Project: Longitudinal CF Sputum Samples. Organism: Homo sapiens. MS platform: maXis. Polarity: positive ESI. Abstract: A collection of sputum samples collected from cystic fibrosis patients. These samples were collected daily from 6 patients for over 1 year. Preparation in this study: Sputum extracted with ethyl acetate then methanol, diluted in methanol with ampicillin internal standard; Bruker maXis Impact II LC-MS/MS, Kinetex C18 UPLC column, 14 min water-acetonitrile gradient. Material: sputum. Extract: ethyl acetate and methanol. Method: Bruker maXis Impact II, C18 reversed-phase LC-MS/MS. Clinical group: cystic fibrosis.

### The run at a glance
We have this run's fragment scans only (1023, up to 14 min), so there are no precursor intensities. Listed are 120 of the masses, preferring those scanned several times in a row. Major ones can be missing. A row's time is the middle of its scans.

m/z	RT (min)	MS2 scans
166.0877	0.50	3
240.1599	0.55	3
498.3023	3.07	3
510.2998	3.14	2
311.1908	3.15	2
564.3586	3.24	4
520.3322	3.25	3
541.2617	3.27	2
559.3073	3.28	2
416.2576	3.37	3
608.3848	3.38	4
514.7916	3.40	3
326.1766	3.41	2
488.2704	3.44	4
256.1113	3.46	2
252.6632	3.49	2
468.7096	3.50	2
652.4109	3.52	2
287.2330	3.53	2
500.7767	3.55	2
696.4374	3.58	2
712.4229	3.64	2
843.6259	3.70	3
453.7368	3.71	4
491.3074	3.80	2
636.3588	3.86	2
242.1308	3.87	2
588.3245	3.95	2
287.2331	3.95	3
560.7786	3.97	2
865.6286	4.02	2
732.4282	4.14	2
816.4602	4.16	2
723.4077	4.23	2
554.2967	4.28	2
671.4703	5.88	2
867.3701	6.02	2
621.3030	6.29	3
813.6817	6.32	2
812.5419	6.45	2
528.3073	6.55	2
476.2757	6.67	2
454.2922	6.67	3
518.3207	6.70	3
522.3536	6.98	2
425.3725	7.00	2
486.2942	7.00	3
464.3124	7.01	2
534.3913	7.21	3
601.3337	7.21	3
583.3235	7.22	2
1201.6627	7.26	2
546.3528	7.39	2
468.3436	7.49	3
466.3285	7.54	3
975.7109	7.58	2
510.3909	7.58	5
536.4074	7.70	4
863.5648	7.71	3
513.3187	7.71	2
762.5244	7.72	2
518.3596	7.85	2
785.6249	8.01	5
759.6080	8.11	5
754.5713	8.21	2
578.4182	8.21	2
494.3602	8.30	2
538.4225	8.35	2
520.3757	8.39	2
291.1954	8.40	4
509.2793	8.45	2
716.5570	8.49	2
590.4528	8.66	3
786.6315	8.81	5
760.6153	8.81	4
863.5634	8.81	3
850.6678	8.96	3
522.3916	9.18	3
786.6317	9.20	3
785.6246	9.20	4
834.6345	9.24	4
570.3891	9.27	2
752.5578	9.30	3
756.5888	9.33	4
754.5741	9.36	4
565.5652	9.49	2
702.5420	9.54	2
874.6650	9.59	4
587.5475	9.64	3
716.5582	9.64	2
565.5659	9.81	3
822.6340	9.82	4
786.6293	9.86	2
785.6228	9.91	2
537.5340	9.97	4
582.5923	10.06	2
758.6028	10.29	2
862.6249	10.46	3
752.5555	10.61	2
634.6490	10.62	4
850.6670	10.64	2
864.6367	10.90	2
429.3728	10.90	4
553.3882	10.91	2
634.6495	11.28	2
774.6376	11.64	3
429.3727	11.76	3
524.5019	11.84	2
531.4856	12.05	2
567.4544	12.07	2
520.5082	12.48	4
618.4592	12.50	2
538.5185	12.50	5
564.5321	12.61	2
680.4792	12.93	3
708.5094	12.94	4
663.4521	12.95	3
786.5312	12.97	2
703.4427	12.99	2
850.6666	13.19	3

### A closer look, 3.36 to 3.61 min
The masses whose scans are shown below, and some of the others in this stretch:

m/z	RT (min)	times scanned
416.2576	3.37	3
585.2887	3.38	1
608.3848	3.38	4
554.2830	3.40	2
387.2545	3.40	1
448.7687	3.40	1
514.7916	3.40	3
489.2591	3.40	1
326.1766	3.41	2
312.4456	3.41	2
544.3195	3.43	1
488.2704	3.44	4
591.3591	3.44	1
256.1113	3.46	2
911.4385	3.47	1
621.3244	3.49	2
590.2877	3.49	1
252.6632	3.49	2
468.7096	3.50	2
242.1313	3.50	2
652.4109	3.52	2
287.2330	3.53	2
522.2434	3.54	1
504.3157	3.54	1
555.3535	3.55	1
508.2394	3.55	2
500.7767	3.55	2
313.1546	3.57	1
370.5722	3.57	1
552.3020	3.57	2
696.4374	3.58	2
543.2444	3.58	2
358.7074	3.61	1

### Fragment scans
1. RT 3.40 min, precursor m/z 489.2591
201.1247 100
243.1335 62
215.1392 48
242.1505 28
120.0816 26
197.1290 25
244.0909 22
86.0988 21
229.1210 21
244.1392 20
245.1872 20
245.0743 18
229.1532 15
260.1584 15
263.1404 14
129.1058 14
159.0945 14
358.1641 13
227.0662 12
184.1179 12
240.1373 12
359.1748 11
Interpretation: Low-mass fragments fit 120.0816 C8H10N+. Often a marker: 120.0816 (phenylalanine immonium); isomers are possible.

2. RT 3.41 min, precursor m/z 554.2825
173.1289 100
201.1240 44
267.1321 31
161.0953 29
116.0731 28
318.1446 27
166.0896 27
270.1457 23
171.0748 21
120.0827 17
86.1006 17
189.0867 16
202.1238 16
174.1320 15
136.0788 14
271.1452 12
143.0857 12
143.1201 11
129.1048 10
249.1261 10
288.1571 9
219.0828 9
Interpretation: C25H40N5O9+; most likely C25H39N5O9 as [M+H]+. No structure assigned.
Assigned peaks: 143.0857: C11H11+ | 161.0953: C9H11N3+• | 173.1289: C8H17N2O2+ | 201.1240: C9H17N2O3+ | 202.1238: C13H16NO+ | 219.0828: C16H11O+ | 267.1321: C8H19N4O6+ | 270.1457: C12H20N3O4+ | 271.1452: C16H19N2O2+ | 288.1571: C12H22N3O5+

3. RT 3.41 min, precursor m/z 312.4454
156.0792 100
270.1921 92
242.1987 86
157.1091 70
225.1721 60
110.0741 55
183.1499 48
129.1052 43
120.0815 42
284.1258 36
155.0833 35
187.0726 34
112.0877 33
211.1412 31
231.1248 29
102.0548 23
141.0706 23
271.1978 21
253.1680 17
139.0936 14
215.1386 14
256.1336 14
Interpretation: Low-mass fragments fit 102.0548 C4H8NO2+.

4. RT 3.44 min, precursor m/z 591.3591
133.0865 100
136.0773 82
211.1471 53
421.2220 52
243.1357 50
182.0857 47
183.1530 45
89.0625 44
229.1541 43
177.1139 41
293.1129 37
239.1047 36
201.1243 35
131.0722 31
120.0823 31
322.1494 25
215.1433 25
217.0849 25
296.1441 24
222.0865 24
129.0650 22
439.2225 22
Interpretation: Low-mass fragments fit 136.0773 C8H10NO+, 120.0823 C8H10N+. Often a marker: 136.0773 (tyrosine immonium), 120.0823 (phenylalanine immonium); isomers are possible.

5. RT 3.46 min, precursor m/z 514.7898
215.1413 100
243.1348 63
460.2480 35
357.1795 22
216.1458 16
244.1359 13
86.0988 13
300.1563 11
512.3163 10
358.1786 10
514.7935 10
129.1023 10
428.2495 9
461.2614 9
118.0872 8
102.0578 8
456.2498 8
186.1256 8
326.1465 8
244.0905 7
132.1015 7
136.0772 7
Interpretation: Low-mass fragments fit 136.0772 C8H10NO+, 118.0872 C5H12NO2+.

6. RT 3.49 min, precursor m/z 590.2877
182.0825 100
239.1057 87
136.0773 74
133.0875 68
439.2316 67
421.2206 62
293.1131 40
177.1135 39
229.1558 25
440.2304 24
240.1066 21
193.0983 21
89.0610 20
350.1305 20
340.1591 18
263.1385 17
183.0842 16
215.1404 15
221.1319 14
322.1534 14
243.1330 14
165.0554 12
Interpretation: Low-mass fragments fit 136.0773 C8H10NO+, 133.0875 C6H13O3+, 89.0610 C4H9O2+. Often a marker: 136.0773 (tyrosine immonium), 133.0875 (polyethylene glycol unit), 89.0610 (polyethylene glycol unit); isomers are possible.

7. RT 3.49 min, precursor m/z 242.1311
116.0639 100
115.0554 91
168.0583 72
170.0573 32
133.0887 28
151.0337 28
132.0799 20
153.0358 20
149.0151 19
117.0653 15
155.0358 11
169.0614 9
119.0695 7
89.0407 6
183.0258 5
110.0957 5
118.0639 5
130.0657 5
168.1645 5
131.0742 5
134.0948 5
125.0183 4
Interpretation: Low-mass fragments fit 130.0657 C9H8N+, 115.0554 C9H7+.

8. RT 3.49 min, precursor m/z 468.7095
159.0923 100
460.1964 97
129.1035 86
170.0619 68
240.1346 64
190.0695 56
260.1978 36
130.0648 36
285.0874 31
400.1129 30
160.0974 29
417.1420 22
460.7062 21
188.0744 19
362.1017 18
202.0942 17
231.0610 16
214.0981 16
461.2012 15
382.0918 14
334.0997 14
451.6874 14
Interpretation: Losses from the precursor: NH3 to 451.6874. Low-mass fragments fit 159.0923 C10H11N2+, 129.1035 C6H13N2O+. Often a marker: 159.0923 (tryptophan immonium); isomers are possible.

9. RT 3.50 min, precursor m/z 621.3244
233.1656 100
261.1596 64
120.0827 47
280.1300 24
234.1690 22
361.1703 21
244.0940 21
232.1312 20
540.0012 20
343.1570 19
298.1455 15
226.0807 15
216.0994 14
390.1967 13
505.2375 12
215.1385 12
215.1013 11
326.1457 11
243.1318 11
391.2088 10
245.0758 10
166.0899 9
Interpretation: Best ion formula, uncertain: C29H45N6O9+. A better scan would help confirm this.
Assigned peaks: 215.1013: C7H13N5O3+• | 216.0994: C8H14N3O4+ | 232.1312: C9H18N3O4+ | 233.1656: C14H21N2O+ | 243.1318: C6H19N4O6+ | 244.0940: C9H14N3O5+ | 280.1300: C13H18N3O4+ | 298.1455: C18H20NO3+ | 361.1703: C9H25N6O9+ | 505.2375: C27H31N5O5+•
Structure candidates for C29H44N6O9 [M+H]+, most likely first: CC(C)CC(NC(=O)C(NC(=O)C(N)CCC(=O)O)C(C)C)C(=O)NC(Cc1ccccc1)C(=O)NC(CC(N)=O)C(=O)O: 0.12 | CC(C)CC(NC(=O)C(N)Cc1ccccc1)C(=O)NC(CC(=O)O)C(=O)NC(CCC(N)=O)C(=O)NC(C(=O)O)C(C)C: 0.04 | other: 0.84

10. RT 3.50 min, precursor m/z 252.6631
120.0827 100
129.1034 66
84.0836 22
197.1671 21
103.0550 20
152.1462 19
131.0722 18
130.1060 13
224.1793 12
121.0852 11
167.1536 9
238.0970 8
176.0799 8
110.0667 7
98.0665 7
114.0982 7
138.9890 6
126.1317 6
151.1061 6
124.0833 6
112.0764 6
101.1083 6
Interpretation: Unknown.

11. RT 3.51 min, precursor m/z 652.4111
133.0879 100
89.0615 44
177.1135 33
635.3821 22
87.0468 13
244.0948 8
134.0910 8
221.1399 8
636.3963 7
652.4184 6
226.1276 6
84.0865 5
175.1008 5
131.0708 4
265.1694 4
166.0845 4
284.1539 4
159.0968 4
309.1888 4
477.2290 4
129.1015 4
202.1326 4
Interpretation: Composition C28H62NO15+; not identified further. A better scan would help confirm this.

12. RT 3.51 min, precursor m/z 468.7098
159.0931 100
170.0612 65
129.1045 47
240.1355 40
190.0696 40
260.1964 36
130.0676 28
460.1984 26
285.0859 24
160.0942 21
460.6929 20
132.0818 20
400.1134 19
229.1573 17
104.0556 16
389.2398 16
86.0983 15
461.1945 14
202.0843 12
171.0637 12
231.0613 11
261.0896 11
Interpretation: Low-mass fragments fit 132.0818 C9H10N+.

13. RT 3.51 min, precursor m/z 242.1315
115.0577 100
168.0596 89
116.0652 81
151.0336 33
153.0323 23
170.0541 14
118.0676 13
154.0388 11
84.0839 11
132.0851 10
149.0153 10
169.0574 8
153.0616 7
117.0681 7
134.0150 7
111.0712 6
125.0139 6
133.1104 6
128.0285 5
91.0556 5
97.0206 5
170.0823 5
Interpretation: Formula candidates: C11H20N3OS+ 0.25. Low-mass fragments fit 91.0556 C7H7+.

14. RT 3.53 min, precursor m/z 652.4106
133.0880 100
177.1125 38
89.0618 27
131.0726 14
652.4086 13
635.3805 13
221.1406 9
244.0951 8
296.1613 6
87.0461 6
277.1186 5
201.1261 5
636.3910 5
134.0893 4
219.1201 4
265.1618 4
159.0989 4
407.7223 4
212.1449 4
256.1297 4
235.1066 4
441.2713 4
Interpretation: Composition C28H62NO15+; not identified further. A better scan would help confirm this.

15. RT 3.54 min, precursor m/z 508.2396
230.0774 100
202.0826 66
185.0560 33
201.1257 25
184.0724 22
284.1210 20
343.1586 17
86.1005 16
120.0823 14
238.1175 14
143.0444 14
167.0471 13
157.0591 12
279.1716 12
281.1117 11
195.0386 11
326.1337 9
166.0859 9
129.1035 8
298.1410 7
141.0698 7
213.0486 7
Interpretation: C23H34N5O8+; most likely C23H33N5O8 as [M+H]+. No structure assigned. Likely class: Polypeptides.
Assigned peaks: 120.0823: C8H10N+ | 129.1035: C6H13N2O+ | 141.0698: C11H9+ | 185.0560: C7H9N2O4+ | 202.0826: C7H12N3O4+ | 230.0774: C8H12N3O5+ | 279.1716: C15H23N2O3+ | 284.1210: C7H18N5O7+ | 298.1410: C13H20N3O5+ | 326.1337: C9H20N5O8+ | 343.1586: C21H19N4O+
Structure candidates for C23H33N5O8 [M+H]+, most likely first: CC(C)CC(NC(=O)C(CC(=O)O)NC(=O)C(N)CC(N)=O)C(=O)NC(Cc1ccccc1)C(=O)O (in silico): 0.07 | CCC(C)C(NC(=O)C(CC(=O)O)NC(=O)C(N)CC(N)=O)C(=O)NC(Cc1ccccc1)C(=O)O (in silico): 0.03 | other: 0.90

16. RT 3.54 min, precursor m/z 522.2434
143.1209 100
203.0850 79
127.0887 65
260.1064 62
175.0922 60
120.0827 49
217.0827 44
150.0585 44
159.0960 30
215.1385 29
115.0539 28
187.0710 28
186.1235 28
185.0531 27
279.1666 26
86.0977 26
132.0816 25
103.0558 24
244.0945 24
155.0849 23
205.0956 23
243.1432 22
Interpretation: Low-mass fragments fit 132.0816 C9H10N+, 115.0539 C9H7+, 86.0977 C5H12N+. Often a marker: 86.0977 (leucine or isoleucine immonium); isomers are possible.

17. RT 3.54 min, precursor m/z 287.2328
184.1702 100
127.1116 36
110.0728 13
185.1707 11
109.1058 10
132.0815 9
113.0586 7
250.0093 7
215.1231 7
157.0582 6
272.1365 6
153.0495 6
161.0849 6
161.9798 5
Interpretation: Formula candidates: C15H31N2O3+ 0.52. If right, neutral C15H30N2O3, [M+H]+. Assuming C15H31N2O3+: fragments: 184.1702 C11H22NO+, 132.0815 C9H10N+, 127.1116 C8H15O+.

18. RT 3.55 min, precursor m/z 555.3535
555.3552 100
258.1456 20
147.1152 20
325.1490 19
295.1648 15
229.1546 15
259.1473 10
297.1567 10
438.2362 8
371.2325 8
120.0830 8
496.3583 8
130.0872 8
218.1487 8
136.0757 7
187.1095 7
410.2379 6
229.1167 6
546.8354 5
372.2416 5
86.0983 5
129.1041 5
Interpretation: Low-mass fragments fit 130.0872 C6H12NO2+.

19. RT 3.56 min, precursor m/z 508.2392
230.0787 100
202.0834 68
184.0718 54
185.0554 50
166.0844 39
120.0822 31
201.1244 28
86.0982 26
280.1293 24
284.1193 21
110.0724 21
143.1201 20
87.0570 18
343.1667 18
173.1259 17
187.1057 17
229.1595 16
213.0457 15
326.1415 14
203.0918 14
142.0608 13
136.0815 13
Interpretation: Low-mass fragments fit 120.0822 C8H10N+. Often a marker: 120.0822 (phenylalanine immonium); isomers are possible.

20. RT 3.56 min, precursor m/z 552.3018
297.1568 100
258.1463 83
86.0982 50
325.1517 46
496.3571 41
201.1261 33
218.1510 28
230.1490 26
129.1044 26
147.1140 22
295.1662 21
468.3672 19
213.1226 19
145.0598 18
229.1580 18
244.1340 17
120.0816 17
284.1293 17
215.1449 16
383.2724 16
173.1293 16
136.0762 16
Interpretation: Low-mass fragments fit 120.0816 C8H10N+. Often a marker: 120.0816 (phenylalanine immonium); isomers are possible.

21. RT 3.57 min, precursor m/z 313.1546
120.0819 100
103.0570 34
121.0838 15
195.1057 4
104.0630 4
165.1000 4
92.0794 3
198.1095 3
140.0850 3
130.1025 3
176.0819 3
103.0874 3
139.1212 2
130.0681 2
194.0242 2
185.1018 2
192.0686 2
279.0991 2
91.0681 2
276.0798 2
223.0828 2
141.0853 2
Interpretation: [M+H]+ of C18H20N2O3; a weak lead is Phe-Phe, NC(Cc1ccccc1)C(=O)NC(Cc1ccccc1)C(=O)O or something close to it. A better scan would help confirm this.
Assigned peaks: 120.0819: C8H10N+

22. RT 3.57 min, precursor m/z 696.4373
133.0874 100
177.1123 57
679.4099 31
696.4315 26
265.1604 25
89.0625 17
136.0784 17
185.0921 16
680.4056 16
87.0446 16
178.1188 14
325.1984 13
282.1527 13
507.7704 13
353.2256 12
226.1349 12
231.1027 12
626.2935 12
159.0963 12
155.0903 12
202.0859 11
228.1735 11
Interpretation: [M+NH4]+ of C30H62O16, probably HO-PEG15-OH, OCCOCCOCCOCCOCCOCCOCCOCCOCCOCCOCCOCCOCCOCCOCCO.

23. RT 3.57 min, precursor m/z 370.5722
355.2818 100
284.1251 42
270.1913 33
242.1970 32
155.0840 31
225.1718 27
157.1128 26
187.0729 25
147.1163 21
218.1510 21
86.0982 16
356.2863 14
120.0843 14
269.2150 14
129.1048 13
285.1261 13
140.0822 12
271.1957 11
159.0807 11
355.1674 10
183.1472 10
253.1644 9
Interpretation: Low-mass fragments fit 140.0822 C6H10N3O+.

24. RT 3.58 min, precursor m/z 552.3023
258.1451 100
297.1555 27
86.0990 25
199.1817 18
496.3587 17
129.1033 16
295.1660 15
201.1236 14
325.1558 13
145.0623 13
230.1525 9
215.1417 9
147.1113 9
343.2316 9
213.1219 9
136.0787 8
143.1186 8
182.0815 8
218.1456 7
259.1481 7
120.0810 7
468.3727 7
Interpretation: Best ion formula, uncertain: C26H42N5O8+.
Assigned peaks: 120.0810: C8H10N+ | 129.1033: C6H13N2O+ | 143.1186: C7H15N2O+ | 145.0623: C5H9N2O3+ | 182.0815: C9H12NO3+ | 199.1817: C11H23N2O+ | 201.1236: C9H17N2O3+ | 258.1451: C11H20N3O4+ | 295.1660: C15H23N2O4+

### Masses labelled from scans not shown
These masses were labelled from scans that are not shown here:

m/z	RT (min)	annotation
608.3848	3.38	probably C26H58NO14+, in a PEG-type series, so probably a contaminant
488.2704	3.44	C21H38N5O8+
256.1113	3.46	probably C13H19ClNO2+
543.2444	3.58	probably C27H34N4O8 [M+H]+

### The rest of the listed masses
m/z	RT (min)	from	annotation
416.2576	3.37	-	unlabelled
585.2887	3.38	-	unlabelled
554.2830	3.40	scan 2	probably C25H39N5O9 [M+H]+
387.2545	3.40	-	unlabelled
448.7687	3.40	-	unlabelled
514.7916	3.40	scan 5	unlabelled
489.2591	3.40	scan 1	unlabelled
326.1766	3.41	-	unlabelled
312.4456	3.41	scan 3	unlabelled
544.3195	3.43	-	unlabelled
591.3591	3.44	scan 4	unlabelled
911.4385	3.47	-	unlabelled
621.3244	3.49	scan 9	tentatively C29H45N6O9+
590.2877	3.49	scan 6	unlabelled
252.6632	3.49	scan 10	unlabelled
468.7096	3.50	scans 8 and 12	unlabelled
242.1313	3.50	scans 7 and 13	unlabelled
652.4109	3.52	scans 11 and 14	probably C28H62NO15+, in a PEG-type series, so probably a contaminant
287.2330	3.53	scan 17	unlabelled
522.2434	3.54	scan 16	unlabelled
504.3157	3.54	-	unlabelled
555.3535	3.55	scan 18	unlabelled
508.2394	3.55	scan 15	probably C23H33N5O8 [M+H]+
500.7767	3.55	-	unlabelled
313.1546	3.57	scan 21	tentatively Phe-Phe or an isomer, C18H20N2O3 [M+H]+
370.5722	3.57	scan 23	unlabelled
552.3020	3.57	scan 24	tentatively C26H42N5O8+
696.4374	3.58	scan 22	likely HO-PEG15-OH, C30H62O16 [M+NH4]+, usually a lab contaminant
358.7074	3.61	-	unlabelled